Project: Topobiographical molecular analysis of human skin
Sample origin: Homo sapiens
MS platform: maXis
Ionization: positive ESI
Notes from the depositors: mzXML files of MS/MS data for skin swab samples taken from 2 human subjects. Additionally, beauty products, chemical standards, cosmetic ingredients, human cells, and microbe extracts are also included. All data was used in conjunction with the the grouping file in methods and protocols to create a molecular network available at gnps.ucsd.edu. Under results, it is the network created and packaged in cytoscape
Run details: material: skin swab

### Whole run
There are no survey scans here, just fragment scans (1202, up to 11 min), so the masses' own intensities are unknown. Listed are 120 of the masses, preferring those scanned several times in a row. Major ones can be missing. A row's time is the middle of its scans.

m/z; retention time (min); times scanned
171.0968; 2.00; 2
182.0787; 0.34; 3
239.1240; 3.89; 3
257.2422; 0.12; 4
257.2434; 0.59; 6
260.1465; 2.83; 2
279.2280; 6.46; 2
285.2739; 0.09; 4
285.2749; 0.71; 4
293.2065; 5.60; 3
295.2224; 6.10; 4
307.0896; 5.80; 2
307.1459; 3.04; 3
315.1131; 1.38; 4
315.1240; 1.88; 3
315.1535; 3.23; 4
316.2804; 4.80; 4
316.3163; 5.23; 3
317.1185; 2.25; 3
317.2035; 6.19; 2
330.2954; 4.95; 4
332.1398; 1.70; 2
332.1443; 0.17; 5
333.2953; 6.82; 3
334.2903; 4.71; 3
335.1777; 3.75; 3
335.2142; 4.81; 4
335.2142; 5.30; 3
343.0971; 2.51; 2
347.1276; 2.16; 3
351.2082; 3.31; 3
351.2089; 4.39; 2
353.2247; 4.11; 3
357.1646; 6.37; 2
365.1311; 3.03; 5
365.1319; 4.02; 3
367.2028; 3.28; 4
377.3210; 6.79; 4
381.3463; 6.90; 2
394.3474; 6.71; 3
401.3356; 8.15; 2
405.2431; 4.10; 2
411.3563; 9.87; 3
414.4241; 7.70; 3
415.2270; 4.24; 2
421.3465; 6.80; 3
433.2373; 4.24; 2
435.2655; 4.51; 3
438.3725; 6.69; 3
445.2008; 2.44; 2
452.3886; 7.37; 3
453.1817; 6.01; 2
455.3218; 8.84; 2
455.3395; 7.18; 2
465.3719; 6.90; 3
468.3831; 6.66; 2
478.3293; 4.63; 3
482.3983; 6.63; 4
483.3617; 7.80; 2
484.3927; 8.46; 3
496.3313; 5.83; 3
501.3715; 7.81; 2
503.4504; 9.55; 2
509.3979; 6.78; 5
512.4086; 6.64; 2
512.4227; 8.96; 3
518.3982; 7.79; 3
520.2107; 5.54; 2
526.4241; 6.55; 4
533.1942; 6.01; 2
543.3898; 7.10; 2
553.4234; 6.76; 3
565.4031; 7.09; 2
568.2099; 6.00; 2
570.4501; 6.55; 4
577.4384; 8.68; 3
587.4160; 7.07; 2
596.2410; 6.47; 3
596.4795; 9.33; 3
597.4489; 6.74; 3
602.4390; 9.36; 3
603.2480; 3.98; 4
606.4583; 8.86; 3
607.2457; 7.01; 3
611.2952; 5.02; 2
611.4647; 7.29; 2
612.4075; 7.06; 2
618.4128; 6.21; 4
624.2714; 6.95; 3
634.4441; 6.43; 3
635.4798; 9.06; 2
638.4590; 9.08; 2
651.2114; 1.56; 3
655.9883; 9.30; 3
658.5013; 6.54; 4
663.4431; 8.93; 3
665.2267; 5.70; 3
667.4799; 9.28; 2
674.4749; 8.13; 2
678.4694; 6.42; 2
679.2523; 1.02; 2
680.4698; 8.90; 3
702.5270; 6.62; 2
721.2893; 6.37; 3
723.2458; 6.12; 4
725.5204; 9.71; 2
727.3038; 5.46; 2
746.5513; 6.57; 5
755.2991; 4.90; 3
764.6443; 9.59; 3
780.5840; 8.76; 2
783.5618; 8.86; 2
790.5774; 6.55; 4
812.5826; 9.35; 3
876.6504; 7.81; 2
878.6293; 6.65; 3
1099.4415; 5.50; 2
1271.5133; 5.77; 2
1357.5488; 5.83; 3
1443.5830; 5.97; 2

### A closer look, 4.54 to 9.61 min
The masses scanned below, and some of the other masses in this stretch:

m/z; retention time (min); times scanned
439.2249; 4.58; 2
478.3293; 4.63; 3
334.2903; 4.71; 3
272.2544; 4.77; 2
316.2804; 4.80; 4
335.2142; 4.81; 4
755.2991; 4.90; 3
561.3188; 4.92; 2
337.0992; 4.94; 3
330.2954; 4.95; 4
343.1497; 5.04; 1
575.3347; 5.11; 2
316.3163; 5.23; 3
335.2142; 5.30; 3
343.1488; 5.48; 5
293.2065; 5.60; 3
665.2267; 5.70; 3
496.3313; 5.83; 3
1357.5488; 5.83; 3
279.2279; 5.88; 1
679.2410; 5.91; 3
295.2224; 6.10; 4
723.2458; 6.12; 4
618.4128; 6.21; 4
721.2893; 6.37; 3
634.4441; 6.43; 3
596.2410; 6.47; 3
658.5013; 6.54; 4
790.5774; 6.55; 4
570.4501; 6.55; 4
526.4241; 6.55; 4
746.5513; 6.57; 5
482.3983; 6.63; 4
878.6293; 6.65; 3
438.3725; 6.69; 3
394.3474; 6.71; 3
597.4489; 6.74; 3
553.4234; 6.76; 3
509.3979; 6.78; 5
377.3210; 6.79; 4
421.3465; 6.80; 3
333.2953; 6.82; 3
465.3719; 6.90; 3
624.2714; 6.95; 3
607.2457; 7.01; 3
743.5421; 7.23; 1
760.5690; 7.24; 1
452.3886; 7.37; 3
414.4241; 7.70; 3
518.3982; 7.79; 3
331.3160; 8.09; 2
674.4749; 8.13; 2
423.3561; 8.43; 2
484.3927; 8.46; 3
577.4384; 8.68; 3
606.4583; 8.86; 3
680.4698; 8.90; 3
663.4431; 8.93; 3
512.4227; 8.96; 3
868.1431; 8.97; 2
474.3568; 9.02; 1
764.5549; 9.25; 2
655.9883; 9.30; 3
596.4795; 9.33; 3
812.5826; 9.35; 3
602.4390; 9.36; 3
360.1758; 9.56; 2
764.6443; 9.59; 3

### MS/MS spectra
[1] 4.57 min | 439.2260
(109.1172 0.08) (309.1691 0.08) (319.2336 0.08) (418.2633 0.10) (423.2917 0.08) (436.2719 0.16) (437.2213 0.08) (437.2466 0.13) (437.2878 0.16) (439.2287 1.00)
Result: Tentative composition C21H36NaO8+. This ion alone may not settle the call.

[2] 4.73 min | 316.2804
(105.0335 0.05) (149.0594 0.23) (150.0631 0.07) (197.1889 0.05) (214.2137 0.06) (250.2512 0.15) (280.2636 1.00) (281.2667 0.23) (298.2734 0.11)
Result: Tentative composition C18H38NO3+.
Fragment ions:
  298.2734: C18H36NO2+ loss of H2O
  280.2636: C18H34NO+ loss of 2 H2O
  250.2512: C17H32N+
  214.2137: C13H28NO+ loss of C5H10O2
  197.1889: C13H25O+ loss of C5H13NO2

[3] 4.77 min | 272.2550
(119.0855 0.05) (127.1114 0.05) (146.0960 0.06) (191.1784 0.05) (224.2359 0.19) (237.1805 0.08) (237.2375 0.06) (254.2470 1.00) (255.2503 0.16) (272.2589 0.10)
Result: Tentative composition C16H34NO2+. This scan alone may not settle the call.
Fragment ions:
  272.2589: precursor
  254.2470: C16H32NO+ loss of H2O
  224.2359: C15H30N+ loss of CH4O2
  191.1784: C14H23+
  127.1114: C8H15O+ loss of C8H19NO
  119.0855: C9H11+

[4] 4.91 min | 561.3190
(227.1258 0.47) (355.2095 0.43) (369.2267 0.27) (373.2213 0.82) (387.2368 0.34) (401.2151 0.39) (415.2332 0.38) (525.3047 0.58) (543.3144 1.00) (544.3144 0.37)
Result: Tentative composition C28H49O11+.
Fragment ions:
  543.3144: C28H47O10+ loss of H2O
  525.3047: C28H45O9+ loss of 2 H2O
  415.2332: C21H35O8+ loss of C7H14O3
  401.2151: C20H33O8+ loss of C8H16O3
  387.2368: C20H35O7+ loss of C8H14O4
  373.2213: C19H33O7+ loss of C9H16O4
  369.2267: C20H33O6+ loss of C8H16O5
  355.2095: C19H31O6+
  227.1258: C12H19O4+

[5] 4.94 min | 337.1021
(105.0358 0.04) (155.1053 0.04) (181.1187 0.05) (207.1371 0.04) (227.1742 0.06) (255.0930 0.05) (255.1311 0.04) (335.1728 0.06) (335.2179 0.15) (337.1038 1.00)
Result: Tentative composition C18H18NaO5+. This ion alone may not settle the call.

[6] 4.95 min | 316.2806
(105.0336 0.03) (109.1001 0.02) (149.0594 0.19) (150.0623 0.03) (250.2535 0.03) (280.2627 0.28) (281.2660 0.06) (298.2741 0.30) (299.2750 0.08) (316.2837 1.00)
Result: Tentative composition C18H38NO3+.
Fragment ions:
  316.2837: precursor
  298.2741: C18H36NO2+ loss of H2O
  280.2627: C18H34NO+ loss of 2 H2O
  250.2535: C17H32N+
  109.1001: C8H13+

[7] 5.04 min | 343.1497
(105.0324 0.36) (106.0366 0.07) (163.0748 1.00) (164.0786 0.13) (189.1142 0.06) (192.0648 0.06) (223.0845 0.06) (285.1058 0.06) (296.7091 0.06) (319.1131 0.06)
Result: [M+H]+ of C20H22O5; a weak lead is Di(propylene glycol) dibenzoate, CC(COCC(C)OC(=O)c1ccccc1)OC(=O)c1ccccc1 or something close to it. This scan alone may not settle the call.
Candidates for C20H22O5 [M+H]+, with the chance of each:
  Di(propylene glycol) dibenzoate, CC(COCC(C)OC(=O)c1ccccc1)OC(=O)c1ccccc1 (0.35)
  2-(2-benzoyloxypropoxy)propyl benzoate, CC(COC(=O)c1ccccc1)OCC(C)OC(=O)c1ccccc1 (0.10)
  3-(3-benzoyloxypropoxy)propyl benzoate, O=C(OCCCOCCCOC(=O)c1ccccc1)c1ccccc1 (0.06)
  not listed (0.49)
Fragment ions:
  163.0748: C10H11O2+ loss of C10H12O3
  105.0324: C7H5O+

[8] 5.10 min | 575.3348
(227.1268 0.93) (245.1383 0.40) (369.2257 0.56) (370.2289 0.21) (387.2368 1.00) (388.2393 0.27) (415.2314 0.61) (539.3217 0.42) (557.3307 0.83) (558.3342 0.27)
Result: Tentative composition C29H51O11+.
Fragment ions:
  557.3307: C29H49O10+ loss of H2O
  539.3217: C29H47O9+ loss of 2 H2O
  415.2314: C21H35O8+ loss of C8H16O3
  387.2368: C20H35O7+ loss of C9H16O4
  369.2257: C20H33O6+
  245.1383: C12H21O5+
  227.1268: C12H19O4+

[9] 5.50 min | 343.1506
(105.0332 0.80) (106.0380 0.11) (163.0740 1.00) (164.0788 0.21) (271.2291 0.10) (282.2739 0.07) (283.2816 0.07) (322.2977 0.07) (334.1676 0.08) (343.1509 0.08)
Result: [M+H]+ of C20H22O5; a weak lead is Di(propylene glycol) dibenzoate, CC(COCC(C)OC(=O)c1ccccc1)OC(=O)c1ccccc1 or something close to it.
Candidates for C20H22O5 [M+H]+, with the chance of each:
  Di(propylene glycol) dibenzoate, CC(COCC(C)OC(=O)c1ccccc1)OC(=O)c1ccccc1 (0.43)
  2-(2-benzoyloxypropoxy)propyl benzoate, CC(COC(=O)c1ccccc1)OCC(C)OC(=O)c1ccccc1 (0.17)
  3-(3-benzoyloxypropoxy)propyl benzoate, O=C(OCCCOCCCOC(=O)c1ccccc1)c1ccccc1 (0.05)
  not listed (0.35)
Fragment ions:
  343.1509: precursor
  163.0740: C10H11O2+ loss of C10H12O3
  105.0332: C7H5O+

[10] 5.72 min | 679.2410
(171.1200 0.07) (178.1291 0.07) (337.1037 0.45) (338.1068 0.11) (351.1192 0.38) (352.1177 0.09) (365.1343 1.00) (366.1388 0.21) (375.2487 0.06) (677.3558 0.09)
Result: Tentative composition C35H35N8O5S+. This scan alone may not settle the call.
Candidates for C35H34N8O5S [M+H]+, with the chance of each:
  [C-]#[N+]C(=Cc1cc2c(s1)-c1ccc(N(C)CCOC(=O)NCc3ccc(COc4nc(N)nc5nc[nH]c45)cc3)cc1C2(C)C)C(=O)OC (0.18)
  COC(=O)C(C#N)=Cc1cc2c(s1)-c1ccc(N(C)CCOC(=O)NCc3ccc(COc4nc(N)nc5nc[nH]c45)cc3)cc1C2(C)C (0.09)
  not listed (0.73)
Fragment ions:
  178.1291: C5H16N5O2+
  171.1200: C10H19S+

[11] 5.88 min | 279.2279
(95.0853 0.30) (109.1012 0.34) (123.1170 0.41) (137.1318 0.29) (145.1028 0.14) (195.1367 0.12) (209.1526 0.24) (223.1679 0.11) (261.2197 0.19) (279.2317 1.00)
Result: Tentative composition C18H31O2+.
Fragment ions:
  279.2317: precursor
  261.2197: C18H29O+ loss of H2O
  223.1679: C14H23O2+ loss of C4H8
  209.1526: C13H21O2+ loss of C5H10
  195.1367: C12H19O2+ loss of C6H12
  137.1318: C10H17+ loss of C8H14O2
  123.1170: C9H15+ loss of C9H16O2
  109.1012: C8H13+ loss of C10H18O2
  95.0853: C7H11+ loss of C11H20O2

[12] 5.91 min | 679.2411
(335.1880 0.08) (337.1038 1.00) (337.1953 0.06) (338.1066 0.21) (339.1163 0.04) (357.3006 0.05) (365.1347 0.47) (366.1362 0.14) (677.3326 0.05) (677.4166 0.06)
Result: Tentative composition C35H35N8O5S+. This scan alone may not settle the call.
Candidates for C35H34N8O5S [M+H]+, with the chance of each:
  [C-]#[N+]C(=Cc1cc2c(s1)-c1ccc(N(C)CCOC(=O)NCc3ccc(COc4nc(N)nc5nc[nH]c45)cc3)cc1C2(C)C)C(=O)OC (0.21)
  COC(=O)C(C#N)=Cc1cc2c(s1)-c1ccc(N(C)CCOC(=O)NCc3ccc(COc4nc(N)nc5nc[nH]c45)cc3)cc1C2(C)C (0.11)
  not listed (0.68)

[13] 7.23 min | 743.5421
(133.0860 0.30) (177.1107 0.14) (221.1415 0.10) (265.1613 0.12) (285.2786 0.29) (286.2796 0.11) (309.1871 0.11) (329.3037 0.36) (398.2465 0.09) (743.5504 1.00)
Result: Tentative composition C38H79O13+. This ion alone may not settle the call.
Fragment ions:
  743.5504: precursor
  329.3037: C20H41O3+
  309.1871: C14H29O7+
  285.2786: C18H37O2+
  265.1613: C12H25O6+
  177.1107: C8H17O4+
  133.0860: C6H13O3+

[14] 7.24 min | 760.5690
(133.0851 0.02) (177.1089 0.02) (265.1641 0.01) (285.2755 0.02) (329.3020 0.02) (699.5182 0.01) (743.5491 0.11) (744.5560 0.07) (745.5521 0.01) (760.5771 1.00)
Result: [M+NH4]+ of C38H78O13; a weak lead is CCCCCCCCCCCCCCOCCOCCOCCOCCOCCOCCOCCOCCOCCOCCOCCOCCO or something close to it. Class: Organooxygen compounds.
Fragment ions:
  760.5771: precursor
  743.5491: C38H79O13+ loss of NH3
  699.5182: C36H75O12+ loss of C2H7NO
  329.3020: C20H41O3+
  285.2755: C18H37O2+
  265.1641: C12H25O6+
  133.0851: C6H13O3+

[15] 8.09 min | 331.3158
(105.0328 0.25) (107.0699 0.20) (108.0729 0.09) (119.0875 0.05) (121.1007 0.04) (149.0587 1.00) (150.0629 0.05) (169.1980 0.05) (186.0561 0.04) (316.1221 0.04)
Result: Tentative composition C20H43O3+.

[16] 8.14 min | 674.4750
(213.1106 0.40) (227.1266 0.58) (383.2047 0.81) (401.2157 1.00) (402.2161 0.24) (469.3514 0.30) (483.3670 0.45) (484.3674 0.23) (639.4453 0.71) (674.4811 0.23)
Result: Tentative composition C36H68NO10+.
Fragment ions:
  674.4811: precursor
  639.4453: C36H63O9+ loss of H2O + NH3
  483.3670: C28H51O6+ loss of C8H17NO4
  469.3514: C27H49O6+
  401.2157: C20H33O8+
  227.1266: C12H19O4+
  213.1106: C11H17O4+

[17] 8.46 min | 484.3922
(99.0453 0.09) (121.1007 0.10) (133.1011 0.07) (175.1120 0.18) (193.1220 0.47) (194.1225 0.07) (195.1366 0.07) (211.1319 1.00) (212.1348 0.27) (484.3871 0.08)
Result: Tentative composition C28H54NO5+.
Fragment ions:
  211.1319: C12H19O3+
  195.1366: C12H19O2+
  193.1220: C12H17O2+
  175.1120: C12H15O+
  133.1011: C10H13+
  121.1007: C9H13+
  99.0453: C5H7O2+

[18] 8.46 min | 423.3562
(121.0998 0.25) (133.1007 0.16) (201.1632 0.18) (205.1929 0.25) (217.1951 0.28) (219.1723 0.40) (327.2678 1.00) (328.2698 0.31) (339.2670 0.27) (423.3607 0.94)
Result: Ion C30H47O+, likely [M+H]+ of C30H46O; structure open.
Fragment ions:
  423.3607: precursor
  339.2670: C24H35O+ loss of C6H12
  327.2678: C23H35O+ loss of C7H12
  219.1723: C15H23O+
  217.1951: C16H25+
  205.1929: C15H25+
  201.1632: C15H21+
  133.1007: C10H13+
  121.0998: C9H13+

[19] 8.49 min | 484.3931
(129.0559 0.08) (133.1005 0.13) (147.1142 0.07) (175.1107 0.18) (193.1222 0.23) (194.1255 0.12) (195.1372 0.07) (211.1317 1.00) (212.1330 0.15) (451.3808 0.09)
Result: Tentative composition C28H54NO5+.
Fragment ions:
  211.1317: C12H19O3+
  195.1372: C12H19O2+
  193.1222: C12H17O2+
  175.1107: C12H15O+
  147.1142: C11H15+
  133.1005: C10H13+

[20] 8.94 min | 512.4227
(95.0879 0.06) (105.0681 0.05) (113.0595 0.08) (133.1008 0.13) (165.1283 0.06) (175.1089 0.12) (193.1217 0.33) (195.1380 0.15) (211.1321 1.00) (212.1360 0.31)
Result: Tentative composition C30H58NO5+.
Fragment ions:
  211.1321: C12H19O3+
  195.1380: C12H19O2+
  193.1217: C12H17O2+
  175.1089: C12H15O+
  165.1283: C11H17O+
  133.1008: C10H13+
  113.0595: C6H9O2+
  105.0681: C8H9+

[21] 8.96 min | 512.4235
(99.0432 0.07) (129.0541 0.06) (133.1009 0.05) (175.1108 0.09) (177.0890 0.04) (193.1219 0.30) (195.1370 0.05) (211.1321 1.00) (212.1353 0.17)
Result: Tentative composition C30H58NO5+.
Fragment ions:
  211.1321: C12H19O3+
  195.1370: C12H19O2+
  193.1219: C12H17O2+
  177.0890: C11H13O2+
  175.1108: C12H15O+
  133.1009: C10H13+
  129.0541: C6H9O3+
  99.0432: C5H7O2+

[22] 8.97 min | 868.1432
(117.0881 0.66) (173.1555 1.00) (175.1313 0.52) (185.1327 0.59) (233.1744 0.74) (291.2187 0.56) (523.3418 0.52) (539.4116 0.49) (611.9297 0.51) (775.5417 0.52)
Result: Tentative composition C25H41N7O19P3S+.

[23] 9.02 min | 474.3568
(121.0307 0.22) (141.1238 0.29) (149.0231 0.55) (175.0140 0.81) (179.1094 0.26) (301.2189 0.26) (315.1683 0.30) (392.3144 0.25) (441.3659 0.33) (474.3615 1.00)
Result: Tentative composition C29H48NO4+. This ion alone may not settle the call.

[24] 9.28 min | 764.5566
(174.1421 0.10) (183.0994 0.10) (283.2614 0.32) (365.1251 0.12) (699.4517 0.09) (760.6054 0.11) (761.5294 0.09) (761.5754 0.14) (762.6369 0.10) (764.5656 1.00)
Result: Tentative composition C42H79NNaO9+. This ion alone may not settle the call.

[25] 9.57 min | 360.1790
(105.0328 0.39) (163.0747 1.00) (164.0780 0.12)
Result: Likely Di(propylene glycol) dibenzoate, CC(COCC(C)OC(=O)c1ccccc1)OC(=O)c1ccccc1 or a close isomer (C20H22O5, [M+NH4]+). Class: Benzene and substituted derivatives.
Candidates for C20H22O5 [M+NH4]+, with the chance of each:
  Di(propylene glycol) dibenzoate, CC(COCC(C)OC(=O)c1ccccc1)OC(=O)c1ccccc1 (0.34)
  2-(2-benzoyloxypropoxy)propyl benzoate, CC(COC(=O)c1ccccc1)OCC(C)OC(=O)c1ccccc1 (0.14)
  2-(1-benzoyloxypropan-2-yloxy)propyl benzoate, CC(COC(=O)c1ccccc1)OC(C)COC(=O)c1ccccc1 (0.06)
  3-(3-benzoyloxypropoxy)propyl benzoate, O=C(OCCCOCCCOC(=O)c1ccccc1)c1ccccc1 (0.04)
  not listed (0.42)
Fragment ions:
  163.0747: C10H11O2+ loss of C10H15NO3
  105.0328: C7H5O+

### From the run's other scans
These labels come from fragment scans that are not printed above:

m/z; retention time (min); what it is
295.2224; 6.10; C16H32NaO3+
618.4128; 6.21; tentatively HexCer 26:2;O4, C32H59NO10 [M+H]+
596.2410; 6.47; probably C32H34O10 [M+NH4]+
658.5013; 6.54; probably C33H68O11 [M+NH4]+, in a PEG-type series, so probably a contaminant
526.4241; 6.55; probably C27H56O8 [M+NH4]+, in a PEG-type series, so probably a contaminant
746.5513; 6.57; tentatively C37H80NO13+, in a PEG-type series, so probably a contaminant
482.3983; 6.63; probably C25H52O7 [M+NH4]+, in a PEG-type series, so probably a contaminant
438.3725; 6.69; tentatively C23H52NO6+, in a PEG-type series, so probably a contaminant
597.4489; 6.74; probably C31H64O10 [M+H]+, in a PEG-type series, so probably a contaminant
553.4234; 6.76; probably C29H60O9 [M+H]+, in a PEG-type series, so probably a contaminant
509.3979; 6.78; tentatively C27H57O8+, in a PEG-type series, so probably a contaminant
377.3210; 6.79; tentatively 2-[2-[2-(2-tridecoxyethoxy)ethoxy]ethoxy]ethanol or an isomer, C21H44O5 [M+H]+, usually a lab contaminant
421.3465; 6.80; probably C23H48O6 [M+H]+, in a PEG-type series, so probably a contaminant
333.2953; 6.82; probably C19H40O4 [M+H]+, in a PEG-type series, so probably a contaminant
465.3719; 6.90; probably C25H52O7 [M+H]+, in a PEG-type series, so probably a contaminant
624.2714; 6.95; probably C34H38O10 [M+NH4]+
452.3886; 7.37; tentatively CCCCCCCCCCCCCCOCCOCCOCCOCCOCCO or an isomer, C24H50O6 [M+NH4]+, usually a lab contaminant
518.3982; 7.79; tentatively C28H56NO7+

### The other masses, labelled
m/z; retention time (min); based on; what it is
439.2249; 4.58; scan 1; tentatively C21H36NaO8+
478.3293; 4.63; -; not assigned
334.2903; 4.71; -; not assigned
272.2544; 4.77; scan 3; tentatively C16H34NO2+
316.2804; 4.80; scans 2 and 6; tentatively C18H38NO3+
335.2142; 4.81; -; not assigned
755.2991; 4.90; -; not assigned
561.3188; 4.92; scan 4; tentatively C28H49O11+
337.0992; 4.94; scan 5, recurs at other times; tentatively C18H18NaO5+ (perhaps background, or a peak's tail)
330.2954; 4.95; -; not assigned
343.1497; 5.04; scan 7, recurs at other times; tentatively Di(propylene glycol) dibenzoate or an isomer, C20H22O5 [M+H]+, usually a lab contaminant (perhaps background, or a peak's tail)
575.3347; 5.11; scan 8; tentatively C29H51O11+
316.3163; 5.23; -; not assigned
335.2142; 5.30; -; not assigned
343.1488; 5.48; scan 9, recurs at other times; tentatively Di(propylene glycol) dibenzoate or an isomer, C20H22O5 [M+H]+, usually a lab contaminant (perhaps background, or a peak's tail)
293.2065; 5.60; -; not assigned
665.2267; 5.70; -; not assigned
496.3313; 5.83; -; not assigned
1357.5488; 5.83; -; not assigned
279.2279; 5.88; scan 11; tentatively C18H31O2+
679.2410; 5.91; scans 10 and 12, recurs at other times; tentatively C35H35N8O5S+ (perhaps background, or a peak's tail)
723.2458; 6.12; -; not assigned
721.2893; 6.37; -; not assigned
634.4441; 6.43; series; likely an ethoxylated polymer, in a series with steps of C2H4O
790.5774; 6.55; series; likely an ethoxylated polymer, in a series with steps of C2H4O
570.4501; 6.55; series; likely an ethoxylated polymer, in a series with steps of C2H4O
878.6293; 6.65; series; likely an ethoxylated polymer, in a series with steps of C2H4O
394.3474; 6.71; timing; probably [M+NH4]+ of the molecule that gives 377.3210 (C21H44O5), usually a lab contaminant
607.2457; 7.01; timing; probably [M+H]+ of the molecule that gives 624.2714 (C34H38O10)
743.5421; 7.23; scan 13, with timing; probably [M+H]+ of the molecule that gives 760.5690 (C38H78O13), usually a lab contaminant
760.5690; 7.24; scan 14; tentatively CCCCCCCCCCCCCCOCCOCCOCCOCCOCCOCCOCCOCCOCCOCCOCCOCCO or an isomer, C38H78O13 [M+NH4]+, usually a lab contaminant
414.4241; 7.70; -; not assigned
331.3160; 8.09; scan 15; tentatively C20H43O3+
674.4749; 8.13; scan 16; tentatively C36H68NO10+
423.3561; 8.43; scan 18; probably C30H46O [M+H]+
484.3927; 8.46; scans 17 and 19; tentatively C28H54NO5+
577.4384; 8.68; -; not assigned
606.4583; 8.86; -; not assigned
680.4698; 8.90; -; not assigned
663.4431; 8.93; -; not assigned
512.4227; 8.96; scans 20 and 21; tentatively C30H58NO5+
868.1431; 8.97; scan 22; tentatively C25H41N7O19P3S+
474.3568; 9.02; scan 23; tentatively C29H48NO4+
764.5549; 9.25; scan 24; tentatively C42H79NNaO9+
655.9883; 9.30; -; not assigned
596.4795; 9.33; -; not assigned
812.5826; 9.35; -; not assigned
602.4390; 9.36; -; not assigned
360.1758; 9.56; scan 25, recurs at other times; likely Di(propylene glycol) dibenzoate or an isomer, C20H22O5 [M+NH4]+, usually a lab contaminant (perhaps background, or a peak's tail)
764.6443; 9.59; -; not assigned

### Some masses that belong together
- At 6.79 min, 2 masses probably come from one molecule, tentatively 2-[2-[2-(2-tridecoxyethoxy)ethoxy]ethoxy]ethanol or an isomer (C21H44O5), usually a lab contaminant: 377.3210 [M+H]+ and 394.3474 [M+NH4]+.
- At 6.95 min, 2 masses probably come from one molecule, C34H38O10: 624.2714 [M+NH4]+ and 607.2457 [M+H]+.
- At 7.24 min, 2 masses probably come from one molecule, tentatively CCCCCCCCCCCCCCOCCOCCOCCOCCOCCOCCOCCOCCOCCOCCOCCOCCO or an isomer (C38H78O13), usually a lab contaminant: 760.5690 [M+NH4]+ and 743.5421 [M+H]+.